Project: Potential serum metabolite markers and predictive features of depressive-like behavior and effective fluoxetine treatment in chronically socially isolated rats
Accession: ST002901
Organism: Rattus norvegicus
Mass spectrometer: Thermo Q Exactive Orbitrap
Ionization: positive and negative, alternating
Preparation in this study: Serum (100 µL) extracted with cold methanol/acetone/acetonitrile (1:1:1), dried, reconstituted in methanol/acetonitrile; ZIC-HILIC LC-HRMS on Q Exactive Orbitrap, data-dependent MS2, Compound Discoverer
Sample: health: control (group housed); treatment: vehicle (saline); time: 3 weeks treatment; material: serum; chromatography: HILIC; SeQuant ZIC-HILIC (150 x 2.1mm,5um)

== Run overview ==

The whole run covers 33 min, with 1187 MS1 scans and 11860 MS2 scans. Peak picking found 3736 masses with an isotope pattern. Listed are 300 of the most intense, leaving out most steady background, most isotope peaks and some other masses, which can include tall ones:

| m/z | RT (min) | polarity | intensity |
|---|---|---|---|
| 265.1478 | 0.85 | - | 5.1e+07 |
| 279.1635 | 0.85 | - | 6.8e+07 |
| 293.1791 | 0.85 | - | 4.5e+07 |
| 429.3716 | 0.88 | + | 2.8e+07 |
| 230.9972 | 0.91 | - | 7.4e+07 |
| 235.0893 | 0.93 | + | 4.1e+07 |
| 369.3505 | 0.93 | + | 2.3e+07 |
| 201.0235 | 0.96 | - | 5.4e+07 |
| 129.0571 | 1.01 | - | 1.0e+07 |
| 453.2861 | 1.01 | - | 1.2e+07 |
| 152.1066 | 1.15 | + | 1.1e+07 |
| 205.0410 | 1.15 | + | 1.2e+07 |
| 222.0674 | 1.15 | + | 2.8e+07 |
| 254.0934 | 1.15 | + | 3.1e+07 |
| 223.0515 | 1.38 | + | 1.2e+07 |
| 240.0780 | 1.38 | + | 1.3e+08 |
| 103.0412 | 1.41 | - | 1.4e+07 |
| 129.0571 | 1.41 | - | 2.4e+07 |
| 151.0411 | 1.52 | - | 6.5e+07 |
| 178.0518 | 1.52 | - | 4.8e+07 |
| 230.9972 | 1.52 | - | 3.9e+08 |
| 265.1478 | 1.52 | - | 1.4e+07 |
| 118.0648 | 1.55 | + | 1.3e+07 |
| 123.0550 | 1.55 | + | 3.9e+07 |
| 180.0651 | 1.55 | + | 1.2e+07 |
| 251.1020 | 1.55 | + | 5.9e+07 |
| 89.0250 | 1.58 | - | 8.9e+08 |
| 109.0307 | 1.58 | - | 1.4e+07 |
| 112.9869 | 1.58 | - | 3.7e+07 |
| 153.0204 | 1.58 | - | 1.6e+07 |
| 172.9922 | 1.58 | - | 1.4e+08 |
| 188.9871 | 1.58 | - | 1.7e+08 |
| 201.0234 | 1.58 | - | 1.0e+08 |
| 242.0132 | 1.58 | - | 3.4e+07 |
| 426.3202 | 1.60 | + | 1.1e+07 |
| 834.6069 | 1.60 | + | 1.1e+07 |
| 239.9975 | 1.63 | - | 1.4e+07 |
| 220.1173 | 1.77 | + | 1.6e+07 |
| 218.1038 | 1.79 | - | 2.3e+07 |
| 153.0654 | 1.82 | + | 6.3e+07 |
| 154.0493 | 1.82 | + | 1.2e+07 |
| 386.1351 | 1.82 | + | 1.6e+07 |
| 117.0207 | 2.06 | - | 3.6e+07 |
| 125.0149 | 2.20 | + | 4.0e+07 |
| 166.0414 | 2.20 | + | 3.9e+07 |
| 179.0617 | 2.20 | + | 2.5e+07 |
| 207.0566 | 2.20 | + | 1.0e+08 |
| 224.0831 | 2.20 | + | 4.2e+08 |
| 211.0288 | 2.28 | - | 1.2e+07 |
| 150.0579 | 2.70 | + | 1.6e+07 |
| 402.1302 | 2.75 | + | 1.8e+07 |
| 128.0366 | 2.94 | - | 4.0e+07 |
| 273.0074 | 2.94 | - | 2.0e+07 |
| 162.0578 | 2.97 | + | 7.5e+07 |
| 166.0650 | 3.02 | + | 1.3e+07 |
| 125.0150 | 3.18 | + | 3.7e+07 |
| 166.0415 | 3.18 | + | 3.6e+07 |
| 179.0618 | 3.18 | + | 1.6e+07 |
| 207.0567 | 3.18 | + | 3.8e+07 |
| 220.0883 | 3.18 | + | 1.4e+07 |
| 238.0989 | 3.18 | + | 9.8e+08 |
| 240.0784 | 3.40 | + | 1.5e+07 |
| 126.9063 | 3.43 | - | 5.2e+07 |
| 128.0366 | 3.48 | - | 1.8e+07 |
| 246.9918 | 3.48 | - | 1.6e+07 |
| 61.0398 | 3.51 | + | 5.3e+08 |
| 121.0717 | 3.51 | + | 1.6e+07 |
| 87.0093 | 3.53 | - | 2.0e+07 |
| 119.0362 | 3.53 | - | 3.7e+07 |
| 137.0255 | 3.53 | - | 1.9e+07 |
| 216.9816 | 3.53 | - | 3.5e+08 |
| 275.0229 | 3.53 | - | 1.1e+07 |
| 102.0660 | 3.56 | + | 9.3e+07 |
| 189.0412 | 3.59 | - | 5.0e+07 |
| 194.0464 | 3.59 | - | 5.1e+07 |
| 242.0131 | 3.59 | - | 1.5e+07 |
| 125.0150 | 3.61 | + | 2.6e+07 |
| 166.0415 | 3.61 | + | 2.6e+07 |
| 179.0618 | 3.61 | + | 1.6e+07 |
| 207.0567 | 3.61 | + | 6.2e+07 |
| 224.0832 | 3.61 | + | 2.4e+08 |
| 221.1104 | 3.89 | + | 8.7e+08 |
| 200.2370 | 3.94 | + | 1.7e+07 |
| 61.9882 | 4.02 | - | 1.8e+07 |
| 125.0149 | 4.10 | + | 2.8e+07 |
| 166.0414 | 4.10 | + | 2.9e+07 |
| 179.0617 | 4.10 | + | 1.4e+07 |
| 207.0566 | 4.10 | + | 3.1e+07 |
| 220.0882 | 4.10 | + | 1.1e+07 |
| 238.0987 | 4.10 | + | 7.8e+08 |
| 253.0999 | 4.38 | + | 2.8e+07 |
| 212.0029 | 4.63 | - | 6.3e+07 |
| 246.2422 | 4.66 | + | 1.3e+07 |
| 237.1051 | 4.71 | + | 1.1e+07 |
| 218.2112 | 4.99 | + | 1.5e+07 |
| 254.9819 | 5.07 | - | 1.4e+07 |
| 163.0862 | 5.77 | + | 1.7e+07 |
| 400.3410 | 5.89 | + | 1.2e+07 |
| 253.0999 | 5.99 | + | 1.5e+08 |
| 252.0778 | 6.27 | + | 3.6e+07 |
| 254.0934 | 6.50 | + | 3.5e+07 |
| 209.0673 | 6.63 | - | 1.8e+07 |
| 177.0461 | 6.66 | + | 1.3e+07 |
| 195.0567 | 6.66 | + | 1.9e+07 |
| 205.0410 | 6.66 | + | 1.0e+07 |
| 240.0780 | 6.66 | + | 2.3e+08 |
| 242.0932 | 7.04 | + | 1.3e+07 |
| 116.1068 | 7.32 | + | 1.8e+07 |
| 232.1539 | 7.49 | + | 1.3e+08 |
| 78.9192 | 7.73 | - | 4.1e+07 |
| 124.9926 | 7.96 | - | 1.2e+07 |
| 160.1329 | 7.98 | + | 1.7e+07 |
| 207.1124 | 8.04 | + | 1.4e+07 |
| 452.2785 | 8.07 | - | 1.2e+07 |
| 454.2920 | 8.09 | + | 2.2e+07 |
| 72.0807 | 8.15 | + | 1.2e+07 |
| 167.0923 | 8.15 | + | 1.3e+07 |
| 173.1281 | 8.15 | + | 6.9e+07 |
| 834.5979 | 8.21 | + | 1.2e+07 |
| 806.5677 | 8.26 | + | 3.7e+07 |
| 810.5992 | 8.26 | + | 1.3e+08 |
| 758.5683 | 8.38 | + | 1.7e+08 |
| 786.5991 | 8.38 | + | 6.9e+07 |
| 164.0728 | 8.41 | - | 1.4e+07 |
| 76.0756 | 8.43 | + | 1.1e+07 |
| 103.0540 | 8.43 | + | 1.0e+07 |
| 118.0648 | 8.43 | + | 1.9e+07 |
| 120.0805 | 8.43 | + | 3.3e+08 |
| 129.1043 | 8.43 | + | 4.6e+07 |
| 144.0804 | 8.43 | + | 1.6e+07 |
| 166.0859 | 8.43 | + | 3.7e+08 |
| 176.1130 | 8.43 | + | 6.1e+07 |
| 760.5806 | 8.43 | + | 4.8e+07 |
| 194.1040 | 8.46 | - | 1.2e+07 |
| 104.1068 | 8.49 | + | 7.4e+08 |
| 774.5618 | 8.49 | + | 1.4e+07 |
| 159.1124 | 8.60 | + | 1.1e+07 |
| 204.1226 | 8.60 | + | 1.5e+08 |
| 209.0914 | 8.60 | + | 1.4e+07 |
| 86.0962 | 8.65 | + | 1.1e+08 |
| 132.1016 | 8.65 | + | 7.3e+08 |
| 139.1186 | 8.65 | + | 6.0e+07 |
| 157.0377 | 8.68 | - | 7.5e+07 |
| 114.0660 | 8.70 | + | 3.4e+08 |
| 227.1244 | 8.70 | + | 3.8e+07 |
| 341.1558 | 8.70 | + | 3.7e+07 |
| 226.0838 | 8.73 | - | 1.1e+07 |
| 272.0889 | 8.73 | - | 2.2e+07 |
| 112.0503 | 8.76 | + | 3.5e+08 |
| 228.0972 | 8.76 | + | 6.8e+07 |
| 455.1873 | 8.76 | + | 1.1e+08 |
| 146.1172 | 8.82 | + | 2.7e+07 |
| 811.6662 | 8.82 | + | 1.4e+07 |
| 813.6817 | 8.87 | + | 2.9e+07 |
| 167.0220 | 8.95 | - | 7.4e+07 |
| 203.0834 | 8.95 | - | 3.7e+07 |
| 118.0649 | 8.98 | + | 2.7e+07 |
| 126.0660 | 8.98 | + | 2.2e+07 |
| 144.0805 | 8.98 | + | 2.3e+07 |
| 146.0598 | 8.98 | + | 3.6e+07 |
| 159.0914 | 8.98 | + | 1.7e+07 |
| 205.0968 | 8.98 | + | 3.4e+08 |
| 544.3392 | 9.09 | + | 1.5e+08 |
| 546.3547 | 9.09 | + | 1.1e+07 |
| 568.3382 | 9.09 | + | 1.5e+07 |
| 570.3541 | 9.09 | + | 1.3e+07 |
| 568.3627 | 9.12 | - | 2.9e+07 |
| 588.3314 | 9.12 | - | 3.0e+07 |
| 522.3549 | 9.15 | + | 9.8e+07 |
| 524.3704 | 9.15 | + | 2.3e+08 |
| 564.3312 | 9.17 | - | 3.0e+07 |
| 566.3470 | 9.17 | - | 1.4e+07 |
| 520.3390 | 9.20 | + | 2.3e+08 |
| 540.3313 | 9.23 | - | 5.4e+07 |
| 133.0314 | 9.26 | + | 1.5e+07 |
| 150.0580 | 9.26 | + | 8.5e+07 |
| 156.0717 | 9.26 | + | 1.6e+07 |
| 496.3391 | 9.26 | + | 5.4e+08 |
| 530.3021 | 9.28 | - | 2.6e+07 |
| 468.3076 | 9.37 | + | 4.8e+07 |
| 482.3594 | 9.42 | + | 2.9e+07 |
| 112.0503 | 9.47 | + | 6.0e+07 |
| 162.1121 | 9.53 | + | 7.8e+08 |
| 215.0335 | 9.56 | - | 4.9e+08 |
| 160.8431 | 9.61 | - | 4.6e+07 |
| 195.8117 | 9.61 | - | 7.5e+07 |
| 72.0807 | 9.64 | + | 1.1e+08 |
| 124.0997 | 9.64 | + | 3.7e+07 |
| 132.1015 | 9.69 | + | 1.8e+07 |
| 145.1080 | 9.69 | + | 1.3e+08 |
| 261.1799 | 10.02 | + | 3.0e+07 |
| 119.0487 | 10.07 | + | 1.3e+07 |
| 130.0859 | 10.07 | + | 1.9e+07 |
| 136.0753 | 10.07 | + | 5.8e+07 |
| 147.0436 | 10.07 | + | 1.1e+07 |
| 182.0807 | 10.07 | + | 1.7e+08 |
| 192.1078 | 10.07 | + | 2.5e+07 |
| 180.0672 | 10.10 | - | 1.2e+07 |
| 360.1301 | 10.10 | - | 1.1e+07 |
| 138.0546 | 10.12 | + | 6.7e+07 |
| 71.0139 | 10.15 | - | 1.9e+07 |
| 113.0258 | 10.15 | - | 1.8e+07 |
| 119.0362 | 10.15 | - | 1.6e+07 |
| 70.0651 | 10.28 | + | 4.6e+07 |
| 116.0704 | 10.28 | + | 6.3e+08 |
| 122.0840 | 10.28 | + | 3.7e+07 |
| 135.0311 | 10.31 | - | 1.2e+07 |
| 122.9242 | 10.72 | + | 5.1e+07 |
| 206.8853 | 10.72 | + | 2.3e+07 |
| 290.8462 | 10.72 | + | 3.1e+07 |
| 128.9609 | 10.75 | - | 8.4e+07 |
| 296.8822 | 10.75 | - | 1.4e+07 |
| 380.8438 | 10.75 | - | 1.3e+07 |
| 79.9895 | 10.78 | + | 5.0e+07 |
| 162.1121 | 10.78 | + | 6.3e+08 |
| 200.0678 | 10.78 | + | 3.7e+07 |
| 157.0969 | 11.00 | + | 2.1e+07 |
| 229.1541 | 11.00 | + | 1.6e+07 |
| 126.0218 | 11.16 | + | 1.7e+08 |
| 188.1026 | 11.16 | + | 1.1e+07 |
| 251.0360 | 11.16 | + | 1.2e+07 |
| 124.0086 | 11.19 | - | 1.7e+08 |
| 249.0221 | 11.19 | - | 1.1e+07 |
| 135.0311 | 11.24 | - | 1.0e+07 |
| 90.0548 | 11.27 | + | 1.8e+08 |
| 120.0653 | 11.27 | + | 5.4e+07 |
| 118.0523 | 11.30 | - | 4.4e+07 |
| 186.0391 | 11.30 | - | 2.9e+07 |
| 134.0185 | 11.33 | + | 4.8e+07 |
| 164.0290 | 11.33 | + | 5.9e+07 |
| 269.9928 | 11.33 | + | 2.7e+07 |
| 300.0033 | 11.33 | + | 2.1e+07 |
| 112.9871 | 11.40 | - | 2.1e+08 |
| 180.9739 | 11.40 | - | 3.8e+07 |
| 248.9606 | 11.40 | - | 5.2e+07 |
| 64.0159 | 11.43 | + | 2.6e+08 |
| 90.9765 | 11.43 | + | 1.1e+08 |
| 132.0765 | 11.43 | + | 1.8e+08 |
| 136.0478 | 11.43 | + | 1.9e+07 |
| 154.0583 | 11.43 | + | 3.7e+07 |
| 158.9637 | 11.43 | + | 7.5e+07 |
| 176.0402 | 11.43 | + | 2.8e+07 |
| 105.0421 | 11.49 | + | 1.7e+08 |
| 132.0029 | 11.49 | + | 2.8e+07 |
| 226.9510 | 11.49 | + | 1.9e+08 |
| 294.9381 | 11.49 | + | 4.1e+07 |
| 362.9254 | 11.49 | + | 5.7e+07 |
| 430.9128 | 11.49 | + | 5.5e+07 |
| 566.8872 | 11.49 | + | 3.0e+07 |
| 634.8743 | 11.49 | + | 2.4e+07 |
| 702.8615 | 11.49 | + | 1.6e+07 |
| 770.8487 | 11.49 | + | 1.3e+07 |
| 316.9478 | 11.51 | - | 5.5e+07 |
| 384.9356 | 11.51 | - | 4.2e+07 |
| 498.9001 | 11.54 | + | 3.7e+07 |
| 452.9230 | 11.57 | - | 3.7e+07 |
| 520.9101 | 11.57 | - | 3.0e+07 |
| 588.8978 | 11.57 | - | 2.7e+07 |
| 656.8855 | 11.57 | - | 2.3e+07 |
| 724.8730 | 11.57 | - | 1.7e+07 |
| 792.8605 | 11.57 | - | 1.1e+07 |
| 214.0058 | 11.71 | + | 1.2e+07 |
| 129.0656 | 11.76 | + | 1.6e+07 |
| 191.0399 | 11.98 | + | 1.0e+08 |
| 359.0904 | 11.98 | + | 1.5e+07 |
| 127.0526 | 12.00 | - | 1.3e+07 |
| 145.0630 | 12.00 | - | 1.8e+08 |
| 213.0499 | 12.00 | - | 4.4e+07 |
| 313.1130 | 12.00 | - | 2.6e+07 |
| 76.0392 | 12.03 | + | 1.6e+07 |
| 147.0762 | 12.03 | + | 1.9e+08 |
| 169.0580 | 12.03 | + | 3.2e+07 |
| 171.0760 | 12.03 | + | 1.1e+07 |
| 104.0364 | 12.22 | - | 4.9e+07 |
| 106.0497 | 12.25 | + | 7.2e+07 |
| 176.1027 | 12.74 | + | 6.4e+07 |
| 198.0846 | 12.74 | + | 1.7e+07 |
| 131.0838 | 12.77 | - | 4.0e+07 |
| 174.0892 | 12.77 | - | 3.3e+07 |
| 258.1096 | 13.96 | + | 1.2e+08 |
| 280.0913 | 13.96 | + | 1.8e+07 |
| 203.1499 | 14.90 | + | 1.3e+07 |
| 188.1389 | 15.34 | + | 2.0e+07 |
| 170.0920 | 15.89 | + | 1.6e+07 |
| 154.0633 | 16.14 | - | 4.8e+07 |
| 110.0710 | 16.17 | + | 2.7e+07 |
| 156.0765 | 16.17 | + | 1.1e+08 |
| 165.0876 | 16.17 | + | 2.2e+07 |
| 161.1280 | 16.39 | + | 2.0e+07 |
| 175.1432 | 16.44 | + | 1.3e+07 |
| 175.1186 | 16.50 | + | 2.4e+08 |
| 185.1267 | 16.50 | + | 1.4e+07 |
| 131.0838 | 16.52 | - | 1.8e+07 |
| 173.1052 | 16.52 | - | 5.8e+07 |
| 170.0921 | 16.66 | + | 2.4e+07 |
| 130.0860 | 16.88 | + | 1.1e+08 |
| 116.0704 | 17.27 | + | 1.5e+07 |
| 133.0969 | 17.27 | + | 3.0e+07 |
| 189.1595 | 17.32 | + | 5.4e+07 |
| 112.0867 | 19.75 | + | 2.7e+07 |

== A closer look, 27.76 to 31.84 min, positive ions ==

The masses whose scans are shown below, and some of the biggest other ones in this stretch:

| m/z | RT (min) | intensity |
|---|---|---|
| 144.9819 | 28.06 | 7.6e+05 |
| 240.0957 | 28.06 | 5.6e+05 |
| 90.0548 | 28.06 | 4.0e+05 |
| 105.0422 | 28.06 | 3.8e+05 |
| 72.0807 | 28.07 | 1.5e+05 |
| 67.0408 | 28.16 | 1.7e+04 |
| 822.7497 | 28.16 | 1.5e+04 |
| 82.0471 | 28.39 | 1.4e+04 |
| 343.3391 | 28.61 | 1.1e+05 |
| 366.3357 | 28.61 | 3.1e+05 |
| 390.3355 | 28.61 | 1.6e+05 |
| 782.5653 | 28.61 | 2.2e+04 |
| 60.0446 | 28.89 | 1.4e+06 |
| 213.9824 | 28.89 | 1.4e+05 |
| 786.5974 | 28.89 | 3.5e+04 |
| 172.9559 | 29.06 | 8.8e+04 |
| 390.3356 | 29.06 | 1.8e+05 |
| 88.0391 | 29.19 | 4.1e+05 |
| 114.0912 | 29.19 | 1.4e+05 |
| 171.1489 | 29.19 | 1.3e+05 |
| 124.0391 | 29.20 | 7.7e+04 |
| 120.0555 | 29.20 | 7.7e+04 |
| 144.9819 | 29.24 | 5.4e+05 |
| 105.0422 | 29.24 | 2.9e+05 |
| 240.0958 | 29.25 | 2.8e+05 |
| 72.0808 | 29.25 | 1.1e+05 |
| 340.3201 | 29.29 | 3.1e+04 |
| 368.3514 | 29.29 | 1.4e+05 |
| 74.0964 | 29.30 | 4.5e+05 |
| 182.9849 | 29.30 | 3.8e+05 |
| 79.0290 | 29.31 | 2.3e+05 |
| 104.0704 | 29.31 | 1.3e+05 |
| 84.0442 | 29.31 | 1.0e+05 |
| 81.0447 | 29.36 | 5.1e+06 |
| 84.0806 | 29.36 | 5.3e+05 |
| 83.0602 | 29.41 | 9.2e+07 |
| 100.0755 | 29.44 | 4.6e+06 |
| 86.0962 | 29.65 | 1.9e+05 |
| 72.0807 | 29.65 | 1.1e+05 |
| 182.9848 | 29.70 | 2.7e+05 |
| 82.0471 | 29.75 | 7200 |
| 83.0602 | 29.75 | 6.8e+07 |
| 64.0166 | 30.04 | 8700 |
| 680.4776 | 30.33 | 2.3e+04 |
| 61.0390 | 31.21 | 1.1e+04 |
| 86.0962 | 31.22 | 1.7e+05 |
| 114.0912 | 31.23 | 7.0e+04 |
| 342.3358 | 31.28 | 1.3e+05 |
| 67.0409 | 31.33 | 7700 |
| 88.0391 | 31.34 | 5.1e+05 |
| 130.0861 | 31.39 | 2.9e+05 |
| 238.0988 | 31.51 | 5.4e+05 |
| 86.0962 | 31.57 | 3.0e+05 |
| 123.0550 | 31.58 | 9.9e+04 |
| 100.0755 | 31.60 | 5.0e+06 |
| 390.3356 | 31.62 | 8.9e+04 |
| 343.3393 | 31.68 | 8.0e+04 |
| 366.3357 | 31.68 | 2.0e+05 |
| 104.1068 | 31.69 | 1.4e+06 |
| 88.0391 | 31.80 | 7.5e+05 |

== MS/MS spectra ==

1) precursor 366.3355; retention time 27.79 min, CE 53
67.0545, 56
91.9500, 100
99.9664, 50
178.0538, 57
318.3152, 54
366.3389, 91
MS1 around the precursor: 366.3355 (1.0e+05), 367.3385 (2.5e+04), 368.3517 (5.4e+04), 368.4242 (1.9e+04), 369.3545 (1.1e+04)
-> Ion formula C23H44NO2+; adduct and structure open. A better scan would help confirm this. Much of the strong signal is not assigned to this ion.

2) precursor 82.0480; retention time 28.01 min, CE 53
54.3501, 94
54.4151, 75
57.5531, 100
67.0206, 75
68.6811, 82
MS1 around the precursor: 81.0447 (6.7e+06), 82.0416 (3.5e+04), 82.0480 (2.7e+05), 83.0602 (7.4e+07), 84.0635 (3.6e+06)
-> Best ion formula, uncertain: C4H5N2+. What was isolated is the M+1 isotope of that ion.

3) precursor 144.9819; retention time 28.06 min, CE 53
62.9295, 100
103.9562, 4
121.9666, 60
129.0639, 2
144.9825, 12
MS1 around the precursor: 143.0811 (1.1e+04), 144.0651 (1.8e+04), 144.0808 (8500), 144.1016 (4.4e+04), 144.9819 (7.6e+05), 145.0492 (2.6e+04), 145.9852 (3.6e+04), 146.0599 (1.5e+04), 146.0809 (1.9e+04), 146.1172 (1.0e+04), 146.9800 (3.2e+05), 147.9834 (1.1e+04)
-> Reads as inorganic or metal-containing ion.

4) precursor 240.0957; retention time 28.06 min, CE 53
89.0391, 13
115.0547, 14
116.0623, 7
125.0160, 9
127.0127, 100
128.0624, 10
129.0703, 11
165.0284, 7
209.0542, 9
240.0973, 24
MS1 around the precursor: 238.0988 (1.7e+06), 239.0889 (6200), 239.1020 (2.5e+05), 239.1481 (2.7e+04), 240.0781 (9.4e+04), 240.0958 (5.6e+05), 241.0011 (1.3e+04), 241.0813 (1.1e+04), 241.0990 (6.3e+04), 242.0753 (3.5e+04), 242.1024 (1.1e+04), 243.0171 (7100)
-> Ion formula C13H17ClNO+; adduct and structure open. What was isolated is the M+2 isotope of that ion.

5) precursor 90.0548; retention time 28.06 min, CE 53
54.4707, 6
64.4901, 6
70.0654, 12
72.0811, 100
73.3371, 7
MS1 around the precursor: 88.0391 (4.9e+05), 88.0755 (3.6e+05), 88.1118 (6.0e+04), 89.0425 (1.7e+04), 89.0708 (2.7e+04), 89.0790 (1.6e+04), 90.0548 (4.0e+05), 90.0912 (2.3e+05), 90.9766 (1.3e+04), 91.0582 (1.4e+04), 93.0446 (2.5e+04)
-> Ion formula C3H8NO2+; adduct and structure open. Much of the strong signal is not assigned to this ion.

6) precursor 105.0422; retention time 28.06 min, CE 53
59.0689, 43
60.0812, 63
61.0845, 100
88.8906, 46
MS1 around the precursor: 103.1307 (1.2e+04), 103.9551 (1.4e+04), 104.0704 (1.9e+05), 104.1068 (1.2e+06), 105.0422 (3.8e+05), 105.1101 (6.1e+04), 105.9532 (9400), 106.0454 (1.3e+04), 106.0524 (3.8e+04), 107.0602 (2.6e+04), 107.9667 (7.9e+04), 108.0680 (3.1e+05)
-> Ion formula C4H6N2Na+; adduct and structure open. This ion alone may not settle the call.

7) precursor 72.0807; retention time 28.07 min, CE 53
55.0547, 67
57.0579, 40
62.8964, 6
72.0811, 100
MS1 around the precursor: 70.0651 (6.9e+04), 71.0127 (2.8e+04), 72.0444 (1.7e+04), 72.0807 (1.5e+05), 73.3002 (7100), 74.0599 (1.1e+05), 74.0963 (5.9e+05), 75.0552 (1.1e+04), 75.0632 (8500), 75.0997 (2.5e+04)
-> Likely formula C4H9N ([M+H]+, ion C4H10N+).
Chance of each structure for C4H9N [M+H]+:
  Pyrrolidine, C1CCNC1: 26%
  none of these: 74%
Peak assignments:
  55.0547 C4H7+ (loss of NH3)
  72.0811 C4H10N+ (precursor)

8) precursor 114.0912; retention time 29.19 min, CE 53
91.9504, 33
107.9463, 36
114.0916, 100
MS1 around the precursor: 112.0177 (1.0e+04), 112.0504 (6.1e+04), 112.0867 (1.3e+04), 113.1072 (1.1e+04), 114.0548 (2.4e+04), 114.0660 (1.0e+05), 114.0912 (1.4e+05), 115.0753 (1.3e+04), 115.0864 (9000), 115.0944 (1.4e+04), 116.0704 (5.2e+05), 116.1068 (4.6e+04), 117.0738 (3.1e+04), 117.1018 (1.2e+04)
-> Ion formula C6H12NO+; adduct and structure open. A better scan would help confirm this.

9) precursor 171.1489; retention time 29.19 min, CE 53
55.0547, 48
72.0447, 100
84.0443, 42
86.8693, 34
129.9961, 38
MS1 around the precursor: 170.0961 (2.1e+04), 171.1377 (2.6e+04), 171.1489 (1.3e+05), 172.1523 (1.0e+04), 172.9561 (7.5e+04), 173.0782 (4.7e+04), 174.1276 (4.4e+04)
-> Likely formula C9H18N2O ([M+H]+, ion C9H19N2O+). Likely class: Organic carbonic acids and derivatives.
Chance of each structure for C9H18N2O [M+H]+:
  3-Cyclohexyl-1,1-dimethylurea, CN(C)C(=O)NC1CCCCC1: 12%
  none of these: 88%
Peak assignments:
  55.0547 C4H7+
  72.0447 C3H6NO+ (loss of C6H13N)
  84.0443 C4H6NO+ (loss of C5H13N)

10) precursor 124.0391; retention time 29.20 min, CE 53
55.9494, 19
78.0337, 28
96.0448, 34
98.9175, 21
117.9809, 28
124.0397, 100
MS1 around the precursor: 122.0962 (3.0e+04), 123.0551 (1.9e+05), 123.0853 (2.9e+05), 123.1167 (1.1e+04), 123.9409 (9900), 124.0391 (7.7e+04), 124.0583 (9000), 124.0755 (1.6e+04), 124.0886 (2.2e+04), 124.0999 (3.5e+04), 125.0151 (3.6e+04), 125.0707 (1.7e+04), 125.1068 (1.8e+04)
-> Tentatively Picolinic acid, O=C(O)c1ccccn1 (C6H5NO2, [M+H]+). The spectrum may be mixed.

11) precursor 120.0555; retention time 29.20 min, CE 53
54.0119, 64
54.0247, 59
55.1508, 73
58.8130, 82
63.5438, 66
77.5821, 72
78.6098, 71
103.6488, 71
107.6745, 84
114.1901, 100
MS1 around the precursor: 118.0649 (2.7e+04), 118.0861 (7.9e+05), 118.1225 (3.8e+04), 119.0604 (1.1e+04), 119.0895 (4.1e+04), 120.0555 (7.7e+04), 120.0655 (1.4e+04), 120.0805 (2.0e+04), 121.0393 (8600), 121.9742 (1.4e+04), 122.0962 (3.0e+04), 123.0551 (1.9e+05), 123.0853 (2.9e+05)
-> Best ion formula, uncertain: C6H6N3+. A better scan would help confirm this. Much of the strong signal is not assigned to this ion.

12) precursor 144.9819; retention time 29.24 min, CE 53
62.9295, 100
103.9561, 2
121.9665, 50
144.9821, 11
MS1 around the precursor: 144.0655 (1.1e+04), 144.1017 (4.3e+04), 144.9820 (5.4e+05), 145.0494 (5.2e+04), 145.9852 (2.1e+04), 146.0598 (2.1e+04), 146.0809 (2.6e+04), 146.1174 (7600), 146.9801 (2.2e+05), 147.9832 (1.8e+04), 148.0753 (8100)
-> Reads as inorganic or metal-containing ion.

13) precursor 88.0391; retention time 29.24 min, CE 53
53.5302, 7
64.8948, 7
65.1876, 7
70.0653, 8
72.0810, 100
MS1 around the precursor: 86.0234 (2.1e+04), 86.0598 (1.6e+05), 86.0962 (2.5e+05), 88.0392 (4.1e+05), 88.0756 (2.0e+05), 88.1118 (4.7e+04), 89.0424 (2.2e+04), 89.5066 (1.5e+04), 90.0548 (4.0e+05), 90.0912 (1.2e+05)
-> Ion formula C3H6NO2+; adduct and structure open. A better scan would help confirm this. Much of the strong signal is not assigned to this ion.

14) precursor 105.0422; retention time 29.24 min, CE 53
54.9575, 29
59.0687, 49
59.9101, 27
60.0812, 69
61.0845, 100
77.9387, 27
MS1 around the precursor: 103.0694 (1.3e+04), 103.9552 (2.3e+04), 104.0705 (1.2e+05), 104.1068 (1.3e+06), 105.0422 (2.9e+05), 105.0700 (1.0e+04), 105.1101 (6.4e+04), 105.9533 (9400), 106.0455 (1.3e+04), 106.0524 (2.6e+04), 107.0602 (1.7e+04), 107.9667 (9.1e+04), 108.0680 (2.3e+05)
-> Best ion formula, uncertain: C4H6N2Na+. This ion alone may not settle the call. Much of the strong signal is not assigned to this ion.

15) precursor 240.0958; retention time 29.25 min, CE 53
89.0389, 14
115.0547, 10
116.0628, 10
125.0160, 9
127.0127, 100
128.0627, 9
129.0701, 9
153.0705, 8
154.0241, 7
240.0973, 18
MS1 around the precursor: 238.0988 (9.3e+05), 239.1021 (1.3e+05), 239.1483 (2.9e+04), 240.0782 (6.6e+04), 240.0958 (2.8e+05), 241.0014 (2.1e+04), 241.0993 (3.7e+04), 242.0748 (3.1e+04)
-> Ion formula C13H17ClNO+; adduct and structure open. What was isolated is the M+2 isotope of that ion.

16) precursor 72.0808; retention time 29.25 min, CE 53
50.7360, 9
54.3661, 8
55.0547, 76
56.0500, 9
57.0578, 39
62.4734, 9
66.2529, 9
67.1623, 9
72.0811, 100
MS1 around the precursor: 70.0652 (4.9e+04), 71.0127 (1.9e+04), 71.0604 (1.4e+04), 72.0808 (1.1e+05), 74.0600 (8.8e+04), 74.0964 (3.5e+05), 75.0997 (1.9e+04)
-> Likely formula C4H9N ([M+H]+, ion C4H10N+).
Peak assignments:
  55.0547 C4H7+ (loss of NH3)
  56.0500 C3H6N+ (loss of CH4)
  72.0811 C4H10N+ (precursor)

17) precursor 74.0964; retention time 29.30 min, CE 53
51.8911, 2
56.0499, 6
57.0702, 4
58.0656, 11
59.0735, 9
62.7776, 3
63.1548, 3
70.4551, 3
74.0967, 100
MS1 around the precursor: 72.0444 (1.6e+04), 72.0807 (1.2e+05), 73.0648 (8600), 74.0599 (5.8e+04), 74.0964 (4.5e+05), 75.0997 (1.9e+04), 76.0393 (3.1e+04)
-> Ion formula C4H12N+; adduct and structure open. Likely class: Organonitrogen compounds.
Peak assignments:
  57.0702 C4H9+ (loss of NH3)
  58.0656 C3H8N+ (loss of CH4)
  74.0967 C4H12N+ (precursor)

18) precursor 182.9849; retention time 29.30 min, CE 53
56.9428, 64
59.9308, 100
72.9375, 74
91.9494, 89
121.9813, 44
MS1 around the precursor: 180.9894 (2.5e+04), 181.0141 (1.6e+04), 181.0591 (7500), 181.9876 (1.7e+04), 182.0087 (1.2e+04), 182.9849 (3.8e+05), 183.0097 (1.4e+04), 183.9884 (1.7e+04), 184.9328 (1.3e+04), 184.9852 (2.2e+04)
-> Reads as inorganic or metal-containing ion.

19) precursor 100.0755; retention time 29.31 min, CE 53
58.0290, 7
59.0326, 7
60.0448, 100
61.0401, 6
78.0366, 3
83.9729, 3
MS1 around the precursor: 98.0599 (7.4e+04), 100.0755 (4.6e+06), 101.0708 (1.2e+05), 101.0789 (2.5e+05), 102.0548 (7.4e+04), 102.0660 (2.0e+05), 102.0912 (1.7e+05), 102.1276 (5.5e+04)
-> Ion formula C5H10NO+; adduct and structure open.
Peak assignments:
  58.0290 C2H4NO+ (loss of C3H6)
  60.0448 C2H6NO+ (loss of C3H4)

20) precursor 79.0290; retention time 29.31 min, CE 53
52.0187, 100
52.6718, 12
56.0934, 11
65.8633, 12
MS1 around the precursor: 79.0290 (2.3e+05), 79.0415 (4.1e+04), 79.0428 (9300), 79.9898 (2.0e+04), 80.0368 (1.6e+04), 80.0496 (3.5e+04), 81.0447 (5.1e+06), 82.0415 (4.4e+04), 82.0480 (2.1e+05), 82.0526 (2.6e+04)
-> Likely formula C4H2N2 ([M+H]+, ion C4H3N2+). A better scan would help confirm this.
Chance of each structure for C4H2N2 [M+H]+:
  fumaronitrile, N#CC=CC#N: 10%
  none of these: 90%
Peak assignments:
  52.0187 C3H2N+ (loss of HCN)

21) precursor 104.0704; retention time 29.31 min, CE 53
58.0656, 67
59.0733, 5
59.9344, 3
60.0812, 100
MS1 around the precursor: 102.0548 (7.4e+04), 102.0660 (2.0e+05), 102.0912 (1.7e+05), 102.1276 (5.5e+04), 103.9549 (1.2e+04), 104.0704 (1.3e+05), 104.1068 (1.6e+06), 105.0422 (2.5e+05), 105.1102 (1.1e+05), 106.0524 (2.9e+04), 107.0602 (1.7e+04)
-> Likely formula C4H9NO2 ([M+H]+, ion C4H10NO2+). The spectrum may be mixed.
Peak assignments:
  58.0656 C3H8N+ (loss of CH2O2)
  60.0812 C3H10N+ (loss of CO2)

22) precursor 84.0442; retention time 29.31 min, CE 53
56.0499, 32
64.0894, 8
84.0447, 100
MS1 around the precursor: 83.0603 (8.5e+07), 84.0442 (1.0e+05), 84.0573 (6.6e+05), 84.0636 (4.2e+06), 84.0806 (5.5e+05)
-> Likely formula C4H5NO ([M+H]+, ion C4H6NO+). A better scan would help confirm this. The spectrum may be mixed.
Peak assignments:
  56.0499 C3H6N+ (loss of CO)
  84.0447 C4H6NO+ (precursor)

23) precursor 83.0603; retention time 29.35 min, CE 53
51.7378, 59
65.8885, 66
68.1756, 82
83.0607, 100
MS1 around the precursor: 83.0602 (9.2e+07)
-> Ion formula C4H7N2+; adduct and structure open. A better scan would help confirm this. Much of the strong signal is not assigned to this ion.

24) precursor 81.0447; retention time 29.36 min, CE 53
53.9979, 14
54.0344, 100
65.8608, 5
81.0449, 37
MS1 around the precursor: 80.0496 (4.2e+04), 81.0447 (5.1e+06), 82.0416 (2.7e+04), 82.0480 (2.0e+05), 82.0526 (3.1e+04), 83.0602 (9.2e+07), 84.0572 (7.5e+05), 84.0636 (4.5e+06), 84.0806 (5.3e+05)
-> Likely formula C4H4N2 ([M+H]+, ion C4H5N2+).
Chance of each structure for C4H4N2 [M+H]+:
  Pyrimidine, c1cncnc1: 29%
  Pyridazine, c1ccnnc1: 7%
  Pyrazine, c1cnccn1: 7%
  none of these: 57%
Peak assignments:
  54.0344 C3H4N+ (loss of HCN)
  81.0449 C4H5N2+ (precursor)

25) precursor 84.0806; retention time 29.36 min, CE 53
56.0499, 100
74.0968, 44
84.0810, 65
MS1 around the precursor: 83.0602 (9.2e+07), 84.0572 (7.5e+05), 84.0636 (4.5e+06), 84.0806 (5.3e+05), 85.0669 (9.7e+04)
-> Ion formula C5H10N+; adduct and structure open.
Chance of each structure for C5H11NO [M+H-H2O]+:
  N-Butylformamide, CCCCNC=O: 17%
  Diethylformamide, CCN(C=O)CC: 3%
  none of these: 80%
Peak assignments:
  56.0499 C3H6N+ (loss of C2H4)
  84.0810 C5H10N+ (precursor)

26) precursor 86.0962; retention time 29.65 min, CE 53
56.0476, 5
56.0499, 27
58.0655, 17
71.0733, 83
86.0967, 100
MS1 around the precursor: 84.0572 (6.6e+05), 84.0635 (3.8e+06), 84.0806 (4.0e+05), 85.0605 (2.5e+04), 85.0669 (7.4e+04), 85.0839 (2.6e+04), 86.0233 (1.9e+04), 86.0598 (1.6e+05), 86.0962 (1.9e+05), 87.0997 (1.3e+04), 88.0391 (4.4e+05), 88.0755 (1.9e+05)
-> Likely formula C5H11N ([M+H]+, ion C5H12N+). Likely class: Organonitrogen compounds.
Peak assignments:
  56.0499 C3H6N+ (loss of C2H6)
  58.0655 C3H8N+ (loss of C2H4)
  86.0967 C5H12N+ (precursor)

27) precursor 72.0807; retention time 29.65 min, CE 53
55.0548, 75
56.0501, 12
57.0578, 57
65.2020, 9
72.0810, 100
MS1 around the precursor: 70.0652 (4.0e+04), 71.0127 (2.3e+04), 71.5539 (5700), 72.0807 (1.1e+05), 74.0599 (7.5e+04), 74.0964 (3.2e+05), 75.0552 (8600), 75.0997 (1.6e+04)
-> Likely formula C4H9N ([M+H]+, ion C4H10N+).
Peak assignments:
  55.0548 C4H7+ (loss of NH3)
  56.0501 C3H6N+ (loss of CH4)
  72.0810 C4H10N+ (precursor)

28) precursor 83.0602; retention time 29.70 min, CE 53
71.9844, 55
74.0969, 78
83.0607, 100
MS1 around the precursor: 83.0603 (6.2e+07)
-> Ion formula C4H7N2+; adduct and structure open. A better scan would help confirm this. Much of the strong signal is not assigned to this ion.

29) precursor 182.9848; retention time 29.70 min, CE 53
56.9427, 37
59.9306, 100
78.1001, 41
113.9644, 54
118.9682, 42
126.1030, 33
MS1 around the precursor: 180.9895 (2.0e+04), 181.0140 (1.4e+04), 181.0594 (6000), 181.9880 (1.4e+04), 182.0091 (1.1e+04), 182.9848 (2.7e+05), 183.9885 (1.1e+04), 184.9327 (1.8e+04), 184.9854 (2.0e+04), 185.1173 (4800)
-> Reads as inorganic or metal-containing ion.

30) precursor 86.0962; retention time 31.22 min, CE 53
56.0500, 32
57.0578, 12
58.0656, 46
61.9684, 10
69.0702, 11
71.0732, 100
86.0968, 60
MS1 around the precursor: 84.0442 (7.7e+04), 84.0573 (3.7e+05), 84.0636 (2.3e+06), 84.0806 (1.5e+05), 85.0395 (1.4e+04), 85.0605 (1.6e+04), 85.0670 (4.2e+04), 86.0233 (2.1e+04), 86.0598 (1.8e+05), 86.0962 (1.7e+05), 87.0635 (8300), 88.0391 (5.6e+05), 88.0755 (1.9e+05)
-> Ion formula C5H12N+; adduct and structure open. Likely class: Organonitrogen compounds.
Peak assignments:
  56.0500 C3H6N+ (loss of C2H6)
  58.0656 C3H8N+ (loss of C2H4)
  69.0702 C5H9+ (loss of NH3)
  86.0968 C5H12N+ (precursor)

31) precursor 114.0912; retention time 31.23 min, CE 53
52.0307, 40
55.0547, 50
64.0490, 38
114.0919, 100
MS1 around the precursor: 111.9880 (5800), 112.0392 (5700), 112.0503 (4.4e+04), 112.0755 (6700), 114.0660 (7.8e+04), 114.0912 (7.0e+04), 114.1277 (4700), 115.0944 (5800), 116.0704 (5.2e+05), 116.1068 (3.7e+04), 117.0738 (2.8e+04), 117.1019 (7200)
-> Ion formula C6H12NO+; adduct and structure open.
Peak assignments:
  55.0547 C4H7+ (loss of C2H5NO)
  114.0919 C6H12NO+ (precursor)

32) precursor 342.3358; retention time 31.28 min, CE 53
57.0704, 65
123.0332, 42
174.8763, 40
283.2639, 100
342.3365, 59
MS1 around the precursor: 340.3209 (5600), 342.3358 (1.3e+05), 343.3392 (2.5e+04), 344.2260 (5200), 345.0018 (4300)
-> Ion formula C21H44NO2+; adduct and structure open.
Chance of each structure for C21H44NO2 [M]+:
  hexadecanoylcholine, CCCCCCCCCCCCCCCC(=O)OCC[N+](C)(C)C: 27%
  none of these: 73%
Peak assignments:
  57.0704 C4H9+
  283.2639 C18H35O2+ (loss of C3H9N)
  342.3365 C21H44NO2+ (precursor)

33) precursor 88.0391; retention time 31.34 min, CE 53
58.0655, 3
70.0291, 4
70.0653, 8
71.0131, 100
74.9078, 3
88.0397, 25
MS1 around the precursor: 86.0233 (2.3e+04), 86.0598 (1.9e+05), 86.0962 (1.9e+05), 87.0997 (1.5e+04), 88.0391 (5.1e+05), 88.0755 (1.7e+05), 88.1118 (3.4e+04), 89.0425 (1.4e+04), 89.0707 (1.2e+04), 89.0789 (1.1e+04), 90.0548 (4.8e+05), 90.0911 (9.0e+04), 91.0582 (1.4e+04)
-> Ion formula C3H6NO2+; adduct and structure open.
Peak assignments:
  71.0131 C3H3O2+ (loss of NH3)
  88.0397 C3H6NO2+ (precursor)

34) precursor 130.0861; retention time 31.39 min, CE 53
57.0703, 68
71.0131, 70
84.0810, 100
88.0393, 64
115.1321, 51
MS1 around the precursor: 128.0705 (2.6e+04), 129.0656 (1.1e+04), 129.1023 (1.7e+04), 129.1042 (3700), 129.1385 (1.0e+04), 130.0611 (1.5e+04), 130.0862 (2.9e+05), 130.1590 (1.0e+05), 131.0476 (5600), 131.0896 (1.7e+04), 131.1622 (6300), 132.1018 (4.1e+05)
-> Ion formula C6H12NO2+; adduct and structure open. Likely class: Carboxylic acids and derivatives.
Peak assignments:
  57.0703 C4H9+ (loss of C2H3NO2)
  71.0131 C3H3O2+ (loss of C3H9N)
  84.0810 C5H10N+ (loss of CH2O2)
  88.0393 C3H6NO2+ (loss of C3H6)

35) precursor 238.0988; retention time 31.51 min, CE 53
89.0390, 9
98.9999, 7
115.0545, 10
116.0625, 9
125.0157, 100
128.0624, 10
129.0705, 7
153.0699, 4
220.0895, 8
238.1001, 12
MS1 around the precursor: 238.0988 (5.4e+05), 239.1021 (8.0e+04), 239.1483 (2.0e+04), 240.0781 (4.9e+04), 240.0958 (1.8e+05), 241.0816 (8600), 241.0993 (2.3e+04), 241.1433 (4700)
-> Neutral formula C13H16ClNO ([M+H]+); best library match Ketamine, SMILES C1(=O)CCCCC1(NC)c1ccccc1Cl. Class: Benzenoids / Benzene and substituted derivatives.
Peak assignments:
  89.0390 C7H5+
  98.9999 C5H4Cl+
  115.0545 C9H7+
  125.0157 C7H6Cl+ chlorobenzyl
  128.0624 C10H8+•
  129.0705 C10H9+
  238.1001 C13H17ClNO+ (precursor)

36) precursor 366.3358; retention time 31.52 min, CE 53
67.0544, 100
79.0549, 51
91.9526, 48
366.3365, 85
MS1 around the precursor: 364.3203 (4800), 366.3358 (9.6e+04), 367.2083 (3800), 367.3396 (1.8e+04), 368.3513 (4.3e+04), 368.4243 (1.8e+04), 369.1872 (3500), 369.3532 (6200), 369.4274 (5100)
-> Ion formula C23H44NO2+; adduct and structure open.
Peak assignments:
  67.0544 C5H7+
  79.0549 C6H7+
  366.3365 C23H44NO2+ (precursor)

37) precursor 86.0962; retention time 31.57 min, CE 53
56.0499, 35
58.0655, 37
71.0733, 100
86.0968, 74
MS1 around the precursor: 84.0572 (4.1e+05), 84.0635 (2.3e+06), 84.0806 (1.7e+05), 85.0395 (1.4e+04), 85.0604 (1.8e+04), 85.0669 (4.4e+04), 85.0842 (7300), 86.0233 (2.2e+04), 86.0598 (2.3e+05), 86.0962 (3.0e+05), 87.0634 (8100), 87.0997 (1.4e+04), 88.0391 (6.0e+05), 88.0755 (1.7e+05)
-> Ion formula C5H12N+; adduct and structure open. Likely class: Organonitrogen compounds.
Peak assignments:
  56.0499 C3H6N+ (loss of C2H6)
  58.0655 C3H8N+ (loss of C2H4)
  86.0968 C5H12N+ (precursor)

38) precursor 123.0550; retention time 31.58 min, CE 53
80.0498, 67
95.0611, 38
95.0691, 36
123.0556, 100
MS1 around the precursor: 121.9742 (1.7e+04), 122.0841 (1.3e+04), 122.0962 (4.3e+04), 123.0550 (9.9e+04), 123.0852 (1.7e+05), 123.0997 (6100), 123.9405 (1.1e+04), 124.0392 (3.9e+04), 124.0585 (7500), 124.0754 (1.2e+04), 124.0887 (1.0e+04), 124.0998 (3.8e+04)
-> Ion formula C6H7N2O+; adduct and structure open.
Chance of each structure for C6H6N2O [M+H]+:
  Isonicotinamide, NC(=O)c1ccncc1: 4%
  3a,6a-dihydro-1H-pyrrolo[3,4-b]pyrrol-4-one, O=C1N=CC2NC=CC12: 4%
  Nicotinamide, NC(=O)c1cccnc1: 4%
  none of these: 88%
Peak assignments:
  80.0498 C5H6N+ (loss of HNCO)
  95.0611 C5H7N2+ (loss of CO)
  123.0556 C6H7N2O+ (precursor)

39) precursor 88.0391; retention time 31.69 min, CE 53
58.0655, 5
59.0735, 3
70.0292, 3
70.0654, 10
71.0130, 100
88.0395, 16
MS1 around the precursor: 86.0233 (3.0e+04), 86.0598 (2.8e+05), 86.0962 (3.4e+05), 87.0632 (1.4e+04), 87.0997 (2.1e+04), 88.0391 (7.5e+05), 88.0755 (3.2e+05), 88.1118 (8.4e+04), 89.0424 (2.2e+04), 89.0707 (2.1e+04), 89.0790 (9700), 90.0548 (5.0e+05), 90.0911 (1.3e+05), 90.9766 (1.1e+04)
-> Ion formula C3H6NO2+; adduct and structure open.
Peak assignments:
  71.0130 C3H3O2+ (loss of NH3)
  88.0395 C3H6NO2+ (precursor)

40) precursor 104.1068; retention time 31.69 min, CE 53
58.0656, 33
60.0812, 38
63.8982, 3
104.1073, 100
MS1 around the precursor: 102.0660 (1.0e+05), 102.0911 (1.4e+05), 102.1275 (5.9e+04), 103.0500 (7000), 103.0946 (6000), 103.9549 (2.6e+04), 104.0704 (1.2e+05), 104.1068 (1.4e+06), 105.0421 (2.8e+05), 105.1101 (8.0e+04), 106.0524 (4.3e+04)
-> Ion formula C5H14NO+; adduct and structure open. Likely class: Organonitrogen compounds.
Peak assignments:
  58.0656 C3H8N+ (loss of C2H6O)
  60.0812 C3H10N+ (loss of C2H4O)
  104.1073 C5H14NO+ (precursor)

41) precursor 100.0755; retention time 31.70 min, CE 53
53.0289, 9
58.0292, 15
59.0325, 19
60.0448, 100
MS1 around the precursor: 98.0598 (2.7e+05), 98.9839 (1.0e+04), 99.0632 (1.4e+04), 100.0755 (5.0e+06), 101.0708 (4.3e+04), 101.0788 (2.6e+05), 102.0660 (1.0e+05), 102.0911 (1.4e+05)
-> Ion formula C5H10NO+; adduct and structure open.
Peak assignments:
  58.0292 C2H4NO+ (loss of C3H6)
  60.0448 C2H6NO+ (loss of C3H4)

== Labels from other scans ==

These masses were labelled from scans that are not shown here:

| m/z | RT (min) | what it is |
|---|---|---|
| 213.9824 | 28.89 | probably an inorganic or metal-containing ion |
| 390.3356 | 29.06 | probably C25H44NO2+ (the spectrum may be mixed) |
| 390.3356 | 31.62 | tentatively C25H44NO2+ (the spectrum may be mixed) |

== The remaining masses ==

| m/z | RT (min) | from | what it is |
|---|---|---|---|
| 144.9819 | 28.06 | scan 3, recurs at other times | probably an inorganic or metal-containing ion (perhaps background, or a peak's tail) |
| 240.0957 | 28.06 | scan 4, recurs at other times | perhaps an isotope peak of C13H17ClNO+ (perhaps background, or a peak's tail) |
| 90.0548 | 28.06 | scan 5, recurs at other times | probably C3H8NO2+ (the spectrum may be mixed) (perhaps background, or a peak's tail) |
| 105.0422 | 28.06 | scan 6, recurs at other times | probably C4H6N2Na+ (perhaps background, or a peak's tail) |
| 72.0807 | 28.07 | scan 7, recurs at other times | probably C4H9N [M+H]+ (perhaps background, or a peak's tail) |
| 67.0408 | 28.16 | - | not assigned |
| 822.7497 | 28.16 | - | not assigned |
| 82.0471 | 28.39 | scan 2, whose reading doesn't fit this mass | not assigned |
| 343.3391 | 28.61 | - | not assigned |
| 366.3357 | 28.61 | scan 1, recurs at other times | probably C23H44NO2+ (the spectrum may be mixed) (perhaps background, or a peak's tail) |
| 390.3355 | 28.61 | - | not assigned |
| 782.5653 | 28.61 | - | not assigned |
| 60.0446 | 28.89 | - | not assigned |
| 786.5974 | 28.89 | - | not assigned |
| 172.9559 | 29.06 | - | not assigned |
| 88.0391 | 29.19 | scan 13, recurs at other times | probably C3H6NO2+ (the spectrum may be mixed) (perhaps background, or a peak's tail) |
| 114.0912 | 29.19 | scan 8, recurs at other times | probably C6H12NO+ (perhaps background, or a peak's tail) |
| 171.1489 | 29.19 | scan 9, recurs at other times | probably C9H18N2O [M+H]+ (perhaps background, or a peak's tail) |
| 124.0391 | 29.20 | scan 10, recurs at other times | tentatively Picolinic acid, C6H5NO2 [M+H]+ (the spectrum may be mixed) (perhaps background, or a peak's tail) |
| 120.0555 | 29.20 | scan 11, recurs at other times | tentatively C6H6N3+ (the spectrum may be mixed) (perhaps background, or a peak's tail) |
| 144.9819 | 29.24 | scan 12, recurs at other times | probably an inorganic or metal-containing ion (perhaps background, or a peak's tail) |
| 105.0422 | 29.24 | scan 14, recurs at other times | tentatively C4H6N2Na+ (the spectrum may be mixed) (perhaps background, or a peak's tail) |
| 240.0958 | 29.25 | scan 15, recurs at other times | perhaps an isotope peak of C13H17ClNO+ (perhaps background, or a peak's tail) |
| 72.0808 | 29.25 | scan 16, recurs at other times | probably C4H9N [M+H]+ (perhaps background, or a peak's tail) |
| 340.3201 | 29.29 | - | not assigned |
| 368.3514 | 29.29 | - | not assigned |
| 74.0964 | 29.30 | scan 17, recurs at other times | C4H12N+ (perhaps background, or a peak's tail) |
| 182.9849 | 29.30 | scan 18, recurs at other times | probably an inorganic or metal-containing ion (perhaps background, or a peak's tail) |
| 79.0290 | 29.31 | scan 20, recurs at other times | probably C4H2N2 [M+H]+ (perhaps background, or a peak's tail) |
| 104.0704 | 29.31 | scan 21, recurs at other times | probably C4H9NO2 [M+H]+ (the spectrum may be mixed) (perhaps background, or a peak's tail) |
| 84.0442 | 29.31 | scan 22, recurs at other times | probably C4H5NO [M+H]+ (the spectrum may be mixed) (perhaps background, or a peak's tail) |
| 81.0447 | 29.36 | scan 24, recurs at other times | probably C4H4N2 [M+H]+ (perhaps background, or a peak's tail) |
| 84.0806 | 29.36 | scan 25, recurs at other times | C5H10N+ (perhaps background, or a peak's tail) |
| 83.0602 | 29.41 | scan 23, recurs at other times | probably C4H7N2+ (the spectrum may be mixed) (perhaps background, or a peak's tail) |
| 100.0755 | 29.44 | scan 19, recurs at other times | C5H10NO+ (perhaps background, or a peak's tail) |
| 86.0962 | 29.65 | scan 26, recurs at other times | probably C5H11N [M+H]+ (perhaps background, or a peak's tail) |
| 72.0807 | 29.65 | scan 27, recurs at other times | probably C4H9N [M+H]+ (perhaps background, or a peak's tail) |
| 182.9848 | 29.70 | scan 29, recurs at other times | probably an inorganic or metal-containing ion (perhaps background, or a peak's tail) |
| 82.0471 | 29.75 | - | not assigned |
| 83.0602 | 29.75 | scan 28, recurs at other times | probably C4H7N2+ (the spectrum may be mixed) (perhaps background, or a peak's tail) |
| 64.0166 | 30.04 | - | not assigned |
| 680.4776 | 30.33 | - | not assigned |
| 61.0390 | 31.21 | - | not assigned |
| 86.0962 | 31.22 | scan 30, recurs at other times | C5H12N+ (perhaps background, or a peak's tail) |
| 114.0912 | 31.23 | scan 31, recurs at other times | C6H12NO+ (perhaps background, or a peak's tail) |
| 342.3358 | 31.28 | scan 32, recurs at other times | C21H44NO2+ (perhaps background, or a peak's tail) |
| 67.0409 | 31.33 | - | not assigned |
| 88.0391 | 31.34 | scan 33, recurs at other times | C3H6NO2+ (perhaps background, or a peak's tail) |
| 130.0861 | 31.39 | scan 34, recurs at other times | C6H12NO2+ (perhaps background, or a peak's tail) |
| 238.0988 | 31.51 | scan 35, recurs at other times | putatively Ketamine, C13H16ClNO [M+H]+ (perhaps background, or a peak's tail) |
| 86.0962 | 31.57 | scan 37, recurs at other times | C5H12N+ (perhaps background, or a peak's tail) |
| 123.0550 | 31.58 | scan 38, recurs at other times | C6H7N2O+ (perhaps background, or a peak's tail) |
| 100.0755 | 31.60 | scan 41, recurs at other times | C5H10NO+ (perhaps background, or a peak's tail) |
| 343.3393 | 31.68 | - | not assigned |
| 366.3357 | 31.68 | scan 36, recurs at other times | C23H44NO2+ (perhaps background, or a peak's tail) |
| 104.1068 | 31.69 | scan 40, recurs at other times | C5H14NO+ (perhaps background, or a peak's tail) |
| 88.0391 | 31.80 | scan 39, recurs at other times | C3H6NO2+ (perhaps background, or a peak's tail) |